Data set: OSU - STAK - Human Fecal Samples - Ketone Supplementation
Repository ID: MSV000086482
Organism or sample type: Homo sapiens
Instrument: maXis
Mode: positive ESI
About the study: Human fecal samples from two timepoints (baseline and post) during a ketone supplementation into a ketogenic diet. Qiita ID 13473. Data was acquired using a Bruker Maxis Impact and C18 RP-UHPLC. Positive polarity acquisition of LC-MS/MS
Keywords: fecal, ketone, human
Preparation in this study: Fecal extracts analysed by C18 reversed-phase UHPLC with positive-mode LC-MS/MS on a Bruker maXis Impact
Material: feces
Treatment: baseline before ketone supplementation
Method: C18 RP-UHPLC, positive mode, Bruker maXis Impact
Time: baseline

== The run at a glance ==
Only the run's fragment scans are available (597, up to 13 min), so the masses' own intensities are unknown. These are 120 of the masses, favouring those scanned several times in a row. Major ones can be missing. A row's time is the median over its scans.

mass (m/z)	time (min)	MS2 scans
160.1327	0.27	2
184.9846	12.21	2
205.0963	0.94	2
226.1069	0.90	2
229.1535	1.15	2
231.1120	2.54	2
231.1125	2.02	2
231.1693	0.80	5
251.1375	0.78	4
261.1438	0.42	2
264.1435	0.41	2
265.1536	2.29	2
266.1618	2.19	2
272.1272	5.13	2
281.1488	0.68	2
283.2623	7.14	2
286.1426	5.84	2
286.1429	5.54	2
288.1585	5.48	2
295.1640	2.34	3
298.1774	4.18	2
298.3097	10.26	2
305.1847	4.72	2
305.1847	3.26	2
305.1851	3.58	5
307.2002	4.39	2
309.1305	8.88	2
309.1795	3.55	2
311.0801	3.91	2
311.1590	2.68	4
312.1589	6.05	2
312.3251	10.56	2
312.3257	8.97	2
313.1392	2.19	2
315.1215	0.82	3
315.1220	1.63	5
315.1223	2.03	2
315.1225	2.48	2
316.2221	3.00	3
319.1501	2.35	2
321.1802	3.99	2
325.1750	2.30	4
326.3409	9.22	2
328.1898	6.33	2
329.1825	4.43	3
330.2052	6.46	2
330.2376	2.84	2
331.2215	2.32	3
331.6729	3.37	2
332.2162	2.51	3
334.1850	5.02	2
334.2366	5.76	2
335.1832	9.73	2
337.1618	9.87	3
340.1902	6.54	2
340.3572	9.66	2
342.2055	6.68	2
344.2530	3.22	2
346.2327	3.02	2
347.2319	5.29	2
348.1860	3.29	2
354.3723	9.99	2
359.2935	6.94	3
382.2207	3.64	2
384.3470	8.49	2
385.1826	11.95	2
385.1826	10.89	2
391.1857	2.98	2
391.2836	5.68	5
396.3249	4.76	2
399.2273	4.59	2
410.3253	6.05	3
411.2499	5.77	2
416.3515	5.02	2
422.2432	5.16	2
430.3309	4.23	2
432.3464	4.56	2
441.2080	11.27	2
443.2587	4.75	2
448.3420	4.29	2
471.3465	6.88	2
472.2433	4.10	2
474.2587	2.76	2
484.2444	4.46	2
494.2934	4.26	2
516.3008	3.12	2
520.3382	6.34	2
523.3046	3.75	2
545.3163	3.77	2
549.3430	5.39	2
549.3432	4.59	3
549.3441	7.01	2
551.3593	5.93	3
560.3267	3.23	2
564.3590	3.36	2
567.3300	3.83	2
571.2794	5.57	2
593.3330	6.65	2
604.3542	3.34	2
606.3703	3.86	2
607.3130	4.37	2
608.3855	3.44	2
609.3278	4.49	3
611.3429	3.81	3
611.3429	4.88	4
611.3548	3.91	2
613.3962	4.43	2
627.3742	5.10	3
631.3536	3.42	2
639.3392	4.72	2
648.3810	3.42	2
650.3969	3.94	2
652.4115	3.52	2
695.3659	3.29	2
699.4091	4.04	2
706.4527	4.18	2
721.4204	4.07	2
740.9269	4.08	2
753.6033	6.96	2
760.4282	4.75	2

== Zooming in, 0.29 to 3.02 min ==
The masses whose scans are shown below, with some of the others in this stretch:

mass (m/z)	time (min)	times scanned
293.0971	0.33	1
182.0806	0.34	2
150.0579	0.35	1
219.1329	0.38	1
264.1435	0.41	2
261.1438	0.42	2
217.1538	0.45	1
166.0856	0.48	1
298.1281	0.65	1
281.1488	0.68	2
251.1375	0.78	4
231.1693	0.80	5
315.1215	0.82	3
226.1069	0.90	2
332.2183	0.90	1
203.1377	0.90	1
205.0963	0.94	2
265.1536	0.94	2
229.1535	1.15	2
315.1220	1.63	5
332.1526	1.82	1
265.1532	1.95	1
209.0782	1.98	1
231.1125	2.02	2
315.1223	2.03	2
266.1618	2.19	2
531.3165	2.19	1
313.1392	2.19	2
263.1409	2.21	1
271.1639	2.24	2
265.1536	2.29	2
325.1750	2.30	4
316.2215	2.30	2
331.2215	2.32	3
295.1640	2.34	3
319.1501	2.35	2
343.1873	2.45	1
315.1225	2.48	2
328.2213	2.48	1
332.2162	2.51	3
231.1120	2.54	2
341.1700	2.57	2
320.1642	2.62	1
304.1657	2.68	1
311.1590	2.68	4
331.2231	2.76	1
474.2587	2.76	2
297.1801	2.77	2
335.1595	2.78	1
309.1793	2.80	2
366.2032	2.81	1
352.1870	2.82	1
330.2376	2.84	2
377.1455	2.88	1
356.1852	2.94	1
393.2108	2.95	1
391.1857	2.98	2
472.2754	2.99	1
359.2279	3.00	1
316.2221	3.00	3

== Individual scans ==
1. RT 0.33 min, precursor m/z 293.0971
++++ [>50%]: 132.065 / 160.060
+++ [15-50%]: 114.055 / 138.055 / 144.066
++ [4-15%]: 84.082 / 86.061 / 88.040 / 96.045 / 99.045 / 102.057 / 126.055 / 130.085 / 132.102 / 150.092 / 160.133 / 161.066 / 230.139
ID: Tentatively EDTA, O=C(O)CN(CCN(CC(=O)O)CC(=O)O)CC(=O)O (C10H16N2O8, [M+H]+). (p = 0.58). Likely class: Carboxylic acids and derivatives.
Peak formulas, by exact mass: 160.060 C6H10NO4+ | 150.092 C9H12NO+ | 144.066 C6H10NO3+ | 138.055 C7H8NO2+ | 132.102 C6H14NO2+ | 132.065 C5H10NO3+ | 130.085 C6H12NO2+ | 126.055 C6H8NO2+ | 114.055 C5H8NO2+ | 96.045 C5H6NO+
Chance of each structure for C10H16N2O8 [M+H]+: EDTA, O=C(O)CN(CCN(CC(=O)O)CC(=O)O)CC(=O)O (58%) | not listed (42%)

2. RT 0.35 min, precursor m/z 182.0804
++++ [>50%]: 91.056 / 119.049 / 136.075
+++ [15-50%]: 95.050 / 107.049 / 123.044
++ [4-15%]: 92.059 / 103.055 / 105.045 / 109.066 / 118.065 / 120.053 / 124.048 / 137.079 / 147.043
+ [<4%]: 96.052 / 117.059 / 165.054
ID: C9H11NO3, seen as [M+H]+. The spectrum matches Tyrosine, NC(Cc1ccc(O)cc1)C(=O)O (MSI level 2). Belongs to Organic acids and derivatives > Carboxylic acids and derivatives.
Peak formulas, by exact mass: 165.054 C9H9O3+ loss of NH3 | 147.043 C9H7O2+ loss of H2O + NH3 | 136.075 C8H10NO+ tyrosine immonium | 123.044 C7H7O2+ loss of C2H5NO | 119.049 C8H7O+ loss of CH5NO2 | 118.065 C8H8N+ loss of CH2O2 + H2O | 109.066 C7H9O+ (*Cc1ccc(O)cc1) | 107.049 C7H7O+ hydroxybenzyl | 103.055 C8H7+ loss of CH5NO3

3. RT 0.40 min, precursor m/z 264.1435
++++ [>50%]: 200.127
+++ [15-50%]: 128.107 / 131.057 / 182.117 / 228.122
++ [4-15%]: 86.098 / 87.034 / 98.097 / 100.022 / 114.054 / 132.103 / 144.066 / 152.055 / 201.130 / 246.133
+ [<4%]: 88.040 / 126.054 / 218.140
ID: C11H22NO6+; most likely C11H21NO6 as [M+H]+. No structure assigned. (p = 0.98). Likely class: Carboxylic acids and derivatives.
Peak formulas, by exact mass: 246.133 C11H20NO5+ loss of H2O | 228.122 C11H18NO4+ loss of 2 H2O | 200.127 C10H18NO3+ loss of CH2O2 + H2O | 182.117 C10H16NO2+ | 152.055 C4H10NO5+ | 144.066 C6H10NO3+ | 128.107 C7H14NO+ | 114.054 C5H8NO2+ | 98.097 C6H12N+
Chance of each structure for C11H21NO6 [M+H]+: CC(C)CC(NCC(=O)C(O)C(O)CO)C(=O)O (19%) | CC(C)CC(NCC1(O)OCC(O)C1O)C(=O)O (in silico) (16%) | not listed (65%)

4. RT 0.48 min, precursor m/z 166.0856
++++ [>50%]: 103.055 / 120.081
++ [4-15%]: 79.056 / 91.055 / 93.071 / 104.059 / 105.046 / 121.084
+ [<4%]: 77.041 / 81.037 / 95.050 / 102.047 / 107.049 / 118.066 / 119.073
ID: [M+H]+ of Phenylalanine (C9H11NO2); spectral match. NC(Cc1ccccc1)C(=O)O. Class: Organic acids and derivatives / Carboxylic acids and derivatives.
Peak formulas, by exact mass: 120.081 C8H10N+ phenylalanine immonium | 103.055 C8H7+ loss of CH5NO2

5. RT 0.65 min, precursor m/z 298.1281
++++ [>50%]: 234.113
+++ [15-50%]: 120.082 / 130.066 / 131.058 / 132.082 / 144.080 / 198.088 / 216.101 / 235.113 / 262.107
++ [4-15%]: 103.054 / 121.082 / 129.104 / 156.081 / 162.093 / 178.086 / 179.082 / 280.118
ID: C14H20NO6+; most likely C14H19NO6 as [M+H]+. No structure assigned. (p = 0.95). Likely class: Carboxylic acids and derivatives.
Peak formulas, by exact mass: 280.118 C14H18NO5+ loss of H2O | 262.107 C14H16NO4+ loss of 2 H2O | 234.113 C13H16NO3+ loss of CH2O2 + H2O | 216.101 C13H14NO2+ | 198.088 C10H14O4+• | 178.086 C10H12NO2+ | 156.081 C11H10N+ | 144.080 C10H10N+ | 120.082 C8H10N+ | 103.054 C8H7+
Chance of each structure for C14H19NO6 [M+H]+: O=C(O)C(Cc1ccccc1)NCC1(O)OCC(O)C1O (28%) | O=CC(NC(Cc1ccccc1)C(=O)O)C(O)C(O)CO (in silico) (5%) | O=C(O)C(Cc1ccccc1)N=CC(O)C(O)C(O)CO (in silico) (3%) | not listed (64%)

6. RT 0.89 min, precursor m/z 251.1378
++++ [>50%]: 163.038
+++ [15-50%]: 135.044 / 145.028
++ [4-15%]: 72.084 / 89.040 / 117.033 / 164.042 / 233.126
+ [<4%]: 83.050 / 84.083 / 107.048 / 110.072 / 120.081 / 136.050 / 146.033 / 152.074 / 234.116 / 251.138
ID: [M+H]+ of C13H18N2O3, probably Caffeoyl putrescin, NCCCCNC(=O)C=Cc1ccc(O)c(O)c1. (p = 0.87). Likely class: Cinnamic acids and derivatives.
Peak formulas, by exact mass: 251.138 C13H19N2O3+ precursor | 163.038 C9H7O3+ caffeoyl acylium | 135.044 C8H7O2+ (*C=Cc1ccc(O)c(O)c1) | 117.033 C8H5O+
Chance of each structure for C13H18N2O3 [M+H]+: Caffeoyl putrescin, NCCCCNC(=O)C=Cc1ccc(O)c(O)c1 (87%) | not listed (13%)

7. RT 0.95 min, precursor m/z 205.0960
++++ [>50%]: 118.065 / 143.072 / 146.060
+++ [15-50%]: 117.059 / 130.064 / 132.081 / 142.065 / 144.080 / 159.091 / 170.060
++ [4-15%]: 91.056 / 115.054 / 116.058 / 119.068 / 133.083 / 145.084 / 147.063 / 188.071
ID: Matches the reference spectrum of Tryptophan. Formula C11H12N2O2, ion [M+H]+, structure c1(CC(N)C(=O)O)c[nH]c2ccccc12. Belongs to Indoles and derivatives.
Peak formulas, by exact mass: 188.071 C11H10NO2+ loss of NH3 | 170.060 C11H8NO+ loss of H2O + NH3 | 159.091 C10H11N2+ tryptophan immonium | 146.060 C9H8NO+ loss of C2H5NO | 144.080 C10H10N+ loss of CH3NO2 | 143.072 C10H9N+• | 142.065 C10H8N+ loss of CH5NO2 | 132.081 C9H10N+ (*Cc1c[nH]c2ccccc12) | 130.064 C9H8N+ indolylmethyl (quinolinium) | 118.065 C8H8N+ (*c1c[nH]c2ccccc12) | 115.054 C9H7+ loss of C2H6N2O2

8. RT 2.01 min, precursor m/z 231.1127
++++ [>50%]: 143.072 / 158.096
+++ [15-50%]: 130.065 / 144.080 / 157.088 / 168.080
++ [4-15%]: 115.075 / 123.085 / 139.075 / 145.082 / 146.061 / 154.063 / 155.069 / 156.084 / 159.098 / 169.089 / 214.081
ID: [M+H]+ of C13H14N2O2. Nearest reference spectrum Tetrahydroharman-3-carboxylic acid, CC1NC(C(=O)O)Cc2c1[nH]c1ccccc21; the fit is partial, so an isomer is as likely. Compound class: Harmala alkaloids.
Peak formulas, by exact mass: 169.089 C12H11N+• | 168.080 C12H10N+ loss of CH5NO2 | 158.096 C11H12N+ loss of C2H3NO2 | 157.088 C11H11N+• | 146.061 C9H8NO+ loss of C4H7NO | 144.080 C10H10N+ loss of C3H5NO2 | 143.072 C10H9N+• | 130.065 C9H8N+

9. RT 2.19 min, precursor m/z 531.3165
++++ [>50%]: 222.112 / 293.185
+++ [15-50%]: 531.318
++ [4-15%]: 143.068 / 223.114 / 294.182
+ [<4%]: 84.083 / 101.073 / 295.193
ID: [M+H]+ of C28H42N4O6, probably Kukoamine A, O=C(CCc1ccc(O)c(O)c1)NCCCNCCCCNCCCNC(=O)CCc1ccc(O)c(O)c1. (p = 0.82). Likely class: Phenols.
Peak formulas, by exact mass: 531.318 C28H43N4O6+ precursor | 293.185 C16H25N2O3+ (*CCCCNCCCNC(=O)CCc1ccc(O)c(O)c1) | 222.112 C12H16NO3+ (*CCCNC(=O)CCc1ccc(O)c(O)c1)
Chance of each structure for C28H42N4O6 [M+H]+: Kukoamine A, O=C(CCc1ccc(O)c(O)c1)NCCCNCCCCNCCCNC(=O)CCc1ccc(O)c(O)c1 (82%) | Kukoamine B, NCCCN(CCCCNCCCNC(=O)CCc1ccc(O)c(O)c1)C(=O)CCc1ccc(O)c(O)c1 (14%) | not listed (4%)

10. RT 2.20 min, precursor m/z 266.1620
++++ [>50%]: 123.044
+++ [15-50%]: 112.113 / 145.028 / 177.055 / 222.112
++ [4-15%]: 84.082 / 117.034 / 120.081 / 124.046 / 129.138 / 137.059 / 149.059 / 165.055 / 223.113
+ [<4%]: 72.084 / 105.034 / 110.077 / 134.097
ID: Fragments with one fitting formula: 120.081 C8H10N+. No confident formula. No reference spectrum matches.

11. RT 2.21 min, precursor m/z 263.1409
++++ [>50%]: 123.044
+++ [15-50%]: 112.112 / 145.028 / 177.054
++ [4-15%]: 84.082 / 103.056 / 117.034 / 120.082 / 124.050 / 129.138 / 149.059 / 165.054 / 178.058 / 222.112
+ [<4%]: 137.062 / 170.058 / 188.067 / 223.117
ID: Fragments with one fitting formula: 129.138 C7H17N2+, 123.044 C7H7O2+, 112.112 C7H14N+. No confident formula. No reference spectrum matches.

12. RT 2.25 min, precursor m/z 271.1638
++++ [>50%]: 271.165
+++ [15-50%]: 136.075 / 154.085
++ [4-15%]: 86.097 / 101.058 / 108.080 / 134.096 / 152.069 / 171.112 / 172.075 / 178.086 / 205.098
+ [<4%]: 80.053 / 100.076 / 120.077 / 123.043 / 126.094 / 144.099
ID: Fragments with one fitting formula: 134.096 C9H12N+, 108.080 C7H10N+, 100.076 C5H10NO+. No confident formula. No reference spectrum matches.

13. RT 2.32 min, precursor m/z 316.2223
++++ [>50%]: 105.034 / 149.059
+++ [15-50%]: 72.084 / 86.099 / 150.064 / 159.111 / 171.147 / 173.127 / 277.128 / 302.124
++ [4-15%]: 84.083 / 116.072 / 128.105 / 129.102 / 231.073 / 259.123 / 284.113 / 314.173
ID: Fragments with one fitting formula: 129.102 C6H13N2O+. No confident formula. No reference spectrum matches.

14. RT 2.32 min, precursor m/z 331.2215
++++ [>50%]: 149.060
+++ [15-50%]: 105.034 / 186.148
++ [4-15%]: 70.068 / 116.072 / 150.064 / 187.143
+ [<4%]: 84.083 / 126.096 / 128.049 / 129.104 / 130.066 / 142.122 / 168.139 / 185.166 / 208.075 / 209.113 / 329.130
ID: Ranked ion formulas (unconfirmed): C16H31N2O5+, score 0.34. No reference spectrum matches.

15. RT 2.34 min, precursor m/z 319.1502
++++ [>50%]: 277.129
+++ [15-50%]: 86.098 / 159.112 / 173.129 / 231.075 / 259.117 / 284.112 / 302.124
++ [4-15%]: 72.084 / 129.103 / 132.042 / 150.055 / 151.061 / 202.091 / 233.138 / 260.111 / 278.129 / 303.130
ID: Ion formula probably C14H19N6O3+. (p = 0.77).
Peak formulas, by exact mass: 302.124 C14H16N5O3+ loss of NH3 | 277.129 C13H17N4O3+ loss of CH2N2 | 233.138 C12H17N4O+ loss of C2H2N2O2 | 231.075 C12H11N2O3+ loss of C2H8N4 | 159.112 C7H15N2O2+ | 151.061 C6H7N4O+ | 150.055 C8H8NO2+ | 129.103 C6H13N2O+

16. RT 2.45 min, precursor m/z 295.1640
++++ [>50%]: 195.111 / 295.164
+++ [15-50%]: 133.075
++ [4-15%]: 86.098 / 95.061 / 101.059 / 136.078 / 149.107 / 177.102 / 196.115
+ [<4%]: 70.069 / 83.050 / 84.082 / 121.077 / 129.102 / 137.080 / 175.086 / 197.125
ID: Fragments with one fitting formula: 149.107 C9H13N2+, 101.059 C5H9O2+. No confident formula. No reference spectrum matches.

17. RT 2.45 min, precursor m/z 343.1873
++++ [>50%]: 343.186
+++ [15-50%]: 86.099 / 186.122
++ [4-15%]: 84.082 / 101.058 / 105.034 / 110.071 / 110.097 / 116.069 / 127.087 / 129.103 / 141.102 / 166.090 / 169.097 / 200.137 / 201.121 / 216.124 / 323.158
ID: Ion formula probably C17H23N6O2+. This spectrum alone may not be enough to confirm it. (p = 0.56).
Peak formulas, by exact mass: 343.186 C17H23N6O2+ precursor | 216.124 C11H14N5+ | 186.122 C8H16N3O2+ | 169.097 C8H13N2O2+ | 141.102 C7H13N2O+ | 129.103 C6H13N2O+ | 127.087 C6H11N2O+ | 110.097 C7H12N+ | 110.071 C5H8N3+ | 105.034 C7H5O+
Chance of each structure for C17H22N6O2 [M+H]+: NC(N)=NCCCC1NC(=O)C(Cc2c[nH]c3ccccc23)NC1=O (27%) | not listed (73%)

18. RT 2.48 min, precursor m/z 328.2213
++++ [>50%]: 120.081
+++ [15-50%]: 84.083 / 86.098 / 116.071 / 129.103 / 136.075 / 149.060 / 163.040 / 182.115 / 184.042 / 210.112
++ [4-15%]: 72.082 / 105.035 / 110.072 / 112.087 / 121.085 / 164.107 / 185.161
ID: Ion formula probably C16H30N3O4+. This spectrum alone may not be enough to confirm it. (p = 0.60).
Peak formulas, by exact mass: 210.112 C11H16NO3+ | 164.107 C10H14NO+ | 149.060 C9H9O2+ | 136.075 C8H10NO+ | 129.103 C6H13N2O+ | 120.081 C8H10N+ | 116.071 C5H10NO2+ | 112.087 C5H10N3+ | 110.072 C5H8N3+

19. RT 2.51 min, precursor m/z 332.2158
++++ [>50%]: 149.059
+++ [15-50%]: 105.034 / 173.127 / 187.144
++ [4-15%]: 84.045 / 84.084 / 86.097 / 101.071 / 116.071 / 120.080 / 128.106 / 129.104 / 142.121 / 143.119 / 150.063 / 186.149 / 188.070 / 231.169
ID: C15H30N3O5+; most likely C15H29N3O5 as [M+H]+. No structure assigned. (p = 0.96).
Peak formulas, by exact mass: 231.169 C11H23N2O3+ | 187.144 C9H19N2O2+ | 186.149 C10H20NO2+ | 173.127 C8H17N2O2+ | 149.059 C9H9O2+ | 128.106 C7H14NO+ | 120.080 C8H10N+ | 116.071 C5H10NO2+ | 101.071 C4H9N2O+
Chance of each structure for C15H29N3O5 [M+H]+: Thr-Val-Ile, CCC(C)C(NC(=O)C(NC(=O)C(N)C(C)O)C(C)C)C(=O)O (9%) | Thr-Val-Leu, CC(C)CC(NC(=O)C(NC(=O)C(N)C(C)O)C(C)C)C(=O)O (4%) | not listed (87%)

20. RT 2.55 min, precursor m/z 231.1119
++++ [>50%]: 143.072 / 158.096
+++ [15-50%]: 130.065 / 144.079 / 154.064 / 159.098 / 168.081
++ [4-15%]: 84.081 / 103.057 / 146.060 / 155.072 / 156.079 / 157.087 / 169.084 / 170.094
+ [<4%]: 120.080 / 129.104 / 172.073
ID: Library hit: Tetrahydroharman-3-carboxylic acid; C13H14N2O2; [M+H]+; CC1NC(C(=O)O)Cc2c1[nH]c1ccccc21. Class: Alkaloids and derivatives / Harmala alkaloids.
Peak formulas, by exact mass: 168.081 C12H10N+ loss of CH5NO2 | 158.096 C11H12N+ loss of C2H3NO2 | 146.060 C9H8NO+ loss of C4H7NO | 143.072 C10H9N+• | 130.065 C9H8N+ indolylmethyl (quinolinium)

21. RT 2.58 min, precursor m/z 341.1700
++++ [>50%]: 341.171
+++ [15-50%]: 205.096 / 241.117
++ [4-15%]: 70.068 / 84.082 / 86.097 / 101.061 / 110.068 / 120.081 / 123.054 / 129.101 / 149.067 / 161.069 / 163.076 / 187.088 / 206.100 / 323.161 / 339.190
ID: Losses from the precursor: H2O to 323.161. Fragments with one fitting formula: 120.081 C8H10N+. Often a marker: 120.081 (phenylalanine immonium); isomers are possible. No confident formula. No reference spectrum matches.

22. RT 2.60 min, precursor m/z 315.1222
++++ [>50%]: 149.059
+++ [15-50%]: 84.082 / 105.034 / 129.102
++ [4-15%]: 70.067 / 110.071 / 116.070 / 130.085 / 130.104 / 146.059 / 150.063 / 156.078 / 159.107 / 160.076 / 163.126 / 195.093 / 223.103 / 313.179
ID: Fragments with one fitting formula: 129.102 C6H13N2O+, 116.070 C5H10NO2+, 110.071 C5H8N3+. No confident formula. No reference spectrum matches.

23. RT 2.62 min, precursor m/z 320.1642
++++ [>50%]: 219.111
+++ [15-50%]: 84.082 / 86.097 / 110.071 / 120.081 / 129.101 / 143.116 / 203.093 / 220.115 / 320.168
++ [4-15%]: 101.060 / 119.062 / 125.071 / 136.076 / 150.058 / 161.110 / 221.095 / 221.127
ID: Fragments with one fitting formula: 136.076 C8H10NO+, 125.071 C6H9N2O+, 120.081 C8H10N+, 110.071 C5H8N3+, 101.060 C5H9O2+. Often a marker: 120.081 (phenylalanine immonium), 110.071 (histidine immonium); isomers are possible. No confident formula. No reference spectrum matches.

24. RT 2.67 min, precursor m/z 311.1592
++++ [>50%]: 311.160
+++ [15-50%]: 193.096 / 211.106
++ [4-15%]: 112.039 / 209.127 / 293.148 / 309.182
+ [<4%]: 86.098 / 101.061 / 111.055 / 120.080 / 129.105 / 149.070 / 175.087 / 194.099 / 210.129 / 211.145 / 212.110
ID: Ion formula probably C15H23N2O5+.

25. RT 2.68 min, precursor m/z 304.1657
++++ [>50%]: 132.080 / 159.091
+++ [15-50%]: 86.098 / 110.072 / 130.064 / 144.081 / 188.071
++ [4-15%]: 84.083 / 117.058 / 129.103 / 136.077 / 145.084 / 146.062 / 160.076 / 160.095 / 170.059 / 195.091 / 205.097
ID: Likely tryptophylvaline, CC(C)C(NC(=O)C(N)Cc1c[nH]c2ccccc12)C(=O)O or a close isomer (C16H21N3O3, [M+H]+). (p = 0.71). Likely class: Carboxylic acids and derivatives.
Peak formulas, by exact mass: 205.097 C11H13N2O2+ loss of C5H9NO | 195.091 C13H11N2+ | 188.071 C11H10NO2+ | 170.059 C11H8NO+ | 160.076 C10H10NO+ | 159.091 C10H11N2+ | 144.081 C10H10N+ | 132.080 C9H10N+ | 130.064 C9H8N+ | 129.103 C6H13N2O+ | 110.072 C5H8N3+

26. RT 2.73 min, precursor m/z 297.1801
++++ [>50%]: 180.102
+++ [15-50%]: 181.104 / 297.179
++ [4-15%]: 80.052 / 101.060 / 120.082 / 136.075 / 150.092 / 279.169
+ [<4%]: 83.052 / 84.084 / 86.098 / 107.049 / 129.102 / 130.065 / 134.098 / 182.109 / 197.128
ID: C15H25N2O4+; most likely C15H24N2O4 as [M+H]+. No structure assigned. This scan alone may not settle the call. (p = 0.75).
Peak formulas, by exact mass: 297.179 C15H25N2O4+ precursor | 279.169 C15H23N2O3+ loss of H2O | 150.092 C9H12NO+ | 136.075 C8H10NO+ | 101.060 C5H9O2+

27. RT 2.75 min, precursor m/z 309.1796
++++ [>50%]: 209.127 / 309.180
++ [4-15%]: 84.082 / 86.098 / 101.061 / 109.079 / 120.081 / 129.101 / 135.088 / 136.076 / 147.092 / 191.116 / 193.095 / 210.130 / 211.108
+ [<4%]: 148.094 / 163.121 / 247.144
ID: C16H25N2O4+; most likely C16H24N2O4 as [M+H]+. No structure assigned. (p = 0.79).
Peak formulas, by exact mass: 309.180 C16H25N2O4+ precursor | 247.144 C14H19N2O2+ loss of C2H6O2 | 211.108 C10H15N2O3+ loss of C6H10O | 209.127 C11H17N2O2+ | 147.092 C9H11N2+ | 136.076 C8H10NO+ | 120.081 C8H10N+

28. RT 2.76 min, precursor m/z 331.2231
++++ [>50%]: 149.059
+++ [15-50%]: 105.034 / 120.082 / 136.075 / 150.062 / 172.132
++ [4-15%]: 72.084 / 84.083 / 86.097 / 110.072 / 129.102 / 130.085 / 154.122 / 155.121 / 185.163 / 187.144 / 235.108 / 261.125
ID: Fragments with one fitting formula: 129.102 C6H13N2O+, 86.097 C5H12N+. No confident formula. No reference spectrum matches.

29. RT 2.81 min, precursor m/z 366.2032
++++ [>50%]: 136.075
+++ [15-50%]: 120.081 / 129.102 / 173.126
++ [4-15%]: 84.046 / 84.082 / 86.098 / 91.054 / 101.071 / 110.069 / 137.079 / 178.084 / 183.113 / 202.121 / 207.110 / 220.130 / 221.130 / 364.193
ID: C18H28N3O5+; most likely C18H27N3O5 as [M+H]+. No structure assigned. (p = 0.93).
Peak formulas, by exact mass: 220.130 C8H18N3O4+ | 202.121 C13H16NO+ | 183.113 C9H15N2O2+ | 136.075 C8H10NO+ | 129.102 C6H13N2O+ | 120.081 C8H10N+ | 101.071 C4H9N2O+ | 91.054 C7H7+
Chance of each structure for C18H27N3O5 [M+H]+: Ala-Tyr-Leu, CC(C)CC(NC(=O)C(Cc1ccc(O)cc1)NC(=O)C(C)N)C(=O)O (5%) | Ala-Tyr-Ile, CCC(C)C(NC(=O)C(Cc1ccc(O)cc1)NC(=O)C(C)N)C(=O)O (4%) | Tyr-Ala-Leu, CC(C)CC(NC(=O)C(C)NC(=O)C(N)Cc1ccc(O)cc1)C(=O)O (4%) | not listed (87%)

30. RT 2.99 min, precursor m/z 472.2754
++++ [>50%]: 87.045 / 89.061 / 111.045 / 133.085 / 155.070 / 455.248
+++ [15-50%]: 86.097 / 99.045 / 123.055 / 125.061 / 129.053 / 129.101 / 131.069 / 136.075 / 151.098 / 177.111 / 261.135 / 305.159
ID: Fragments with one fitting formula: 155.070 C8H11O3+, 136.075 C8H10NO+, 133.085 C6H13O3+, 123.055 C6H7N2O+. Often a marker: 136.075 (tyrosine immonium), 133.085 (polyethylene glycol unit); isomers are possible. No confident formula. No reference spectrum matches.

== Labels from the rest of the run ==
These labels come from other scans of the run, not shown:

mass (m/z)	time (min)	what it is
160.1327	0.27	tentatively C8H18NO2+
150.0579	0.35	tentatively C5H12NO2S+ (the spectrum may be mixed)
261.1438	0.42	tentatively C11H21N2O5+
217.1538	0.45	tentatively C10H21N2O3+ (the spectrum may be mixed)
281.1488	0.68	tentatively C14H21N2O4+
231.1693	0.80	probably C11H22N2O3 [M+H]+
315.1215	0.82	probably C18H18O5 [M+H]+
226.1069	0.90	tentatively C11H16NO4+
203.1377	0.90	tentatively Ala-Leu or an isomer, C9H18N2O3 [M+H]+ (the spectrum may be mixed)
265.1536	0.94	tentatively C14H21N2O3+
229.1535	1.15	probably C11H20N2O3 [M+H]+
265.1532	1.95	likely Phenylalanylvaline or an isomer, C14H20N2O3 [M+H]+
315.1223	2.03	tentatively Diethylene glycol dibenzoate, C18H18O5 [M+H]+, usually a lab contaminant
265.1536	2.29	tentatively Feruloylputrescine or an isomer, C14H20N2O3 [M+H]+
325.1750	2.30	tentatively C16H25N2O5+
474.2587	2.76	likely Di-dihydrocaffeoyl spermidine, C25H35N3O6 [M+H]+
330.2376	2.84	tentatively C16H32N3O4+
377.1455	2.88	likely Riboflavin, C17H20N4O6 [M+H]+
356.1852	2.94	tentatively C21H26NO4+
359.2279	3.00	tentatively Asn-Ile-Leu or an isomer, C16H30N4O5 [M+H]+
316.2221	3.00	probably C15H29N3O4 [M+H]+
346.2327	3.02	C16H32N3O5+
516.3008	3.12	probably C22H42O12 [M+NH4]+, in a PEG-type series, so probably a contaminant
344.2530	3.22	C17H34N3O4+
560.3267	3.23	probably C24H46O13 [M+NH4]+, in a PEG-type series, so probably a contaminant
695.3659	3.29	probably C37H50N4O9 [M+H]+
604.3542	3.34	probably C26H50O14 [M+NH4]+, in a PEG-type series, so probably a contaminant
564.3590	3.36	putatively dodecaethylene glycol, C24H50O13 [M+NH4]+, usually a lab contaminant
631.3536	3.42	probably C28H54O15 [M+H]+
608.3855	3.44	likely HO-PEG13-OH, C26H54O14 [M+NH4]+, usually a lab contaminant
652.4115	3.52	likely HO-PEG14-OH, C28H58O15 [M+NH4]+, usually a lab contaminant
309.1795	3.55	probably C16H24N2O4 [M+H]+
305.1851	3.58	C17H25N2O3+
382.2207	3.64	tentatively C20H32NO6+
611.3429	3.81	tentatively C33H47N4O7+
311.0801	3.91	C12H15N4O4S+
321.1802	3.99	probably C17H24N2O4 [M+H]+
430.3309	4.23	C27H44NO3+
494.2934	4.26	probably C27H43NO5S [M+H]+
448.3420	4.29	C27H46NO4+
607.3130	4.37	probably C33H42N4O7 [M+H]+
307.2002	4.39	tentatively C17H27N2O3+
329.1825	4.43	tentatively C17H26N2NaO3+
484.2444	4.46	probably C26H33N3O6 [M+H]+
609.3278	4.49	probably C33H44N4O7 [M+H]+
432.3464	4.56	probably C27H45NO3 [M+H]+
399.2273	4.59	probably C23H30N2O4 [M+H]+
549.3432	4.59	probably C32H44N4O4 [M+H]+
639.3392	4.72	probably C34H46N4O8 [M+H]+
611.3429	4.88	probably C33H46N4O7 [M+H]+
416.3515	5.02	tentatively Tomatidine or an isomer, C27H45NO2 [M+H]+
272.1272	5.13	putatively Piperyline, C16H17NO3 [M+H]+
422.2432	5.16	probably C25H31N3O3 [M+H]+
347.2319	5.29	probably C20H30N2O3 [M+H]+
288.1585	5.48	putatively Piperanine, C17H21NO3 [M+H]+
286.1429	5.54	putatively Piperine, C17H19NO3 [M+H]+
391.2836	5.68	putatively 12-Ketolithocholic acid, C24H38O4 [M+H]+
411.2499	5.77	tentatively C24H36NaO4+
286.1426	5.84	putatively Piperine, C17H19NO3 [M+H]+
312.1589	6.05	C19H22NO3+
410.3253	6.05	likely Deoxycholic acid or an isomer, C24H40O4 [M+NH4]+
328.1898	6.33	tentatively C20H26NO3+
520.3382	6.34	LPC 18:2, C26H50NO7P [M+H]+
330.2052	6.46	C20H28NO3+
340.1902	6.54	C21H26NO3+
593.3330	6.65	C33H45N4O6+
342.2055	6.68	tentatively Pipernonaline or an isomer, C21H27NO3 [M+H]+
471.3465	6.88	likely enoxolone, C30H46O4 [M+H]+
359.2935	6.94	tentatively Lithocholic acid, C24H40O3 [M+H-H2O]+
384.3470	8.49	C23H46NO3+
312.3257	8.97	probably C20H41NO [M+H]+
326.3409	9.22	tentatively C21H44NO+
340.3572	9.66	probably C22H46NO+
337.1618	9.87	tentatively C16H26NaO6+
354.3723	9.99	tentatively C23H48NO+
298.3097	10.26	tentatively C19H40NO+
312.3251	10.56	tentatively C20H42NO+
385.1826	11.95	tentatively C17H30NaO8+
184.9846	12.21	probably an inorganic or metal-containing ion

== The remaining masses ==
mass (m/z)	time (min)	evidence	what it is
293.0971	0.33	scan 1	tentatively EDTA, C10H16N2O8 [M+H]+, usually a lab contaminant
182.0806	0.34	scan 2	putatively Tyrosine, C9H11NO3 [M+H]+
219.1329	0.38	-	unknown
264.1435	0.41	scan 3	probably C11H21NO6 [M+H]+
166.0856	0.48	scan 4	putatively Phenylalanine, C9H11NO2 [M+H]+
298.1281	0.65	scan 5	probably C14H19NO6 [M+H]+
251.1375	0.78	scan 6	likely Caffeoyl putrescin, C13H18N2O3 [M+H]+
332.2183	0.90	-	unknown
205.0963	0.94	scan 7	putatively Tryptophan, C11H12N2O2 [M+H]+
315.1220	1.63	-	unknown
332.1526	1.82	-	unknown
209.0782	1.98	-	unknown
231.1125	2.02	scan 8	tentatively Tetrahydroharman-3-carboxylic acid or an isomer, C13H14N2O2 [M+H]+
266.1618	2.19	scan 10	unknown
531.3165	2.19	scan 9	likely Kukoamine A, C28H42N4O6 [M+H]+
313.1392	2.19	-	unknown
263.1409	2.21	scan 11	unknown
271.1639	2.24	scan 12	unknown
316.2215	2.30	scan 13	unknown
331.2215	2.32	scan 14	unknown
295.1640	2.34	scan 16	unknown
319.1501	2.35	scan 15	tentatively C14H19N6O3+
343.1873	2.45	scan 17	tentatively C17H23N6O2+
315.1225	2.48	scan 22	unknown
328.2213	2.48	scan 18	tentatively C16H30N3O4+
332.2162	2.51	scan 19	probably C15H29N3O5 [M+H]+
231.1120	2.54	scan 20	putatively Tetrahydroharman-3-carboxylic acid, C13H14N2O2 [M+H]+
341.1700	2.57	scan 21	unknown
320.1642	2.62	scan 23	unknown
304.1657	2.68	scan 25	likely tryptophylvaline or an isomer, C16H21N3O3 [M+H]+
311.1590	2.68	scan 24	tentatively C15H23N2O5+
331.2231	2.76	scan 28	unknown
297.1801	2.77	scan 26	probably C15H24N2O4 [M+H]+
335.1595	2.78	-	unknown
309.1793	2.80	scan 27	probably C16H24N2O4 [M+H]+
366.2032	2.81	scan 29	probably C18H27N3O5 [M+H]+
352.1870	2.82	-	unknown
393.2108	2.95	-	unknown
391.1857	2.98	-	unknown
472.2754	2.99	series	likely an ethoxylated polymer, in a series 44.026 Da apart in neutral mass
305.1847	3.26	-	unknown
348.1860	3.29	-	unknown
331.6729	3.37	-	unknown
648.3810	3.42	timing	probably [M+NH4]+ of the molecule that gives 631.3536 (C28H54O15)
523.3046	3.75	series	likely an ethoxylated polymer, in a series 44.026 Da apart in neutral mass
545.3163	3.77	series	likely an ethoxylated polymer, in a series 44.026 Da apart in neutral mass
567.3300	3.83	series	likely an ethoxylated polymer, in a series 44.026 Da apart in neutral mass
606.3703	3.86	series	likely an ethoxylated polymer, in a series 44.026 Da apart in neutral mass
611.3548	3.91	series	likely an ethoxylated polymer, in a series 44.026 Da apart in neutral mass
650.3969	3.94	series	likely an ethoxylated polymer, in a series 44.026 Da apart in neutral mass
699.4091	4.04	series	likely an ethoxylated polymer, in a series 44.026 Da apart in neutral mass
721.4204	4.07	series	likely an ethoxylated polymer, in a series 44.026 Da apart in neutral mass
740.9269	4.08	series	likely an ethoxylated polymer, in a series 44.026 Da apart in neutral mass
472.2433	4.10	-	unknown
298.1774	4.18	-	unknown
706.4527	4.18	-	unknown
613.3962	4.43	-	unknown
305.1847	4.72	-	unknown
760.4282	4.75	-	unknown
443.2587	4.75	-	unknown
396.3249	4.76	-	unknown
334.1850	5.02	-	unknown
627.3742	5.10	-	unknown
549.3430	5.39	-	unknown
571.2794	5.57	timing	probably [2M+H]+ of the molecule that gives 286.1429 (putatively Piperine)
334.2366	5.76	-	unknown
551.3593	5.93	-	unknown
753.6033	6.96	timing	probably [2M+H]+ of the molecule that gives 359.2935 (tentatively Lithocholic acid)
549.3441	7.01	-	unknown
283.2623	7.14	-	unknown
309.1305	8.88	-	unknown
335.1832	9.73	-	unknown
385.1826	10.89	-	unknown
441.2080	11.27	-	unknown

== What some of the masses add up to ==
- At 3.42 min, 2 masses probably come from one molecule, C28H54O15: 631.3536 [M+H]+ and 648.3810 [M+NH4]+.
- At 5.54 min, 2 masses probably come from one molecule, putatively Piperine (C17H19NO3): 286.1429 [M+H]+ and 571.2794 [2M+H]+.
- At 6.94 min, 2 masses probably come from one molecule, tentatively Lithocholic acid (C24H40O3): 359.2935 [M+H-H2O]+ and 753.6033 [2M+H]+.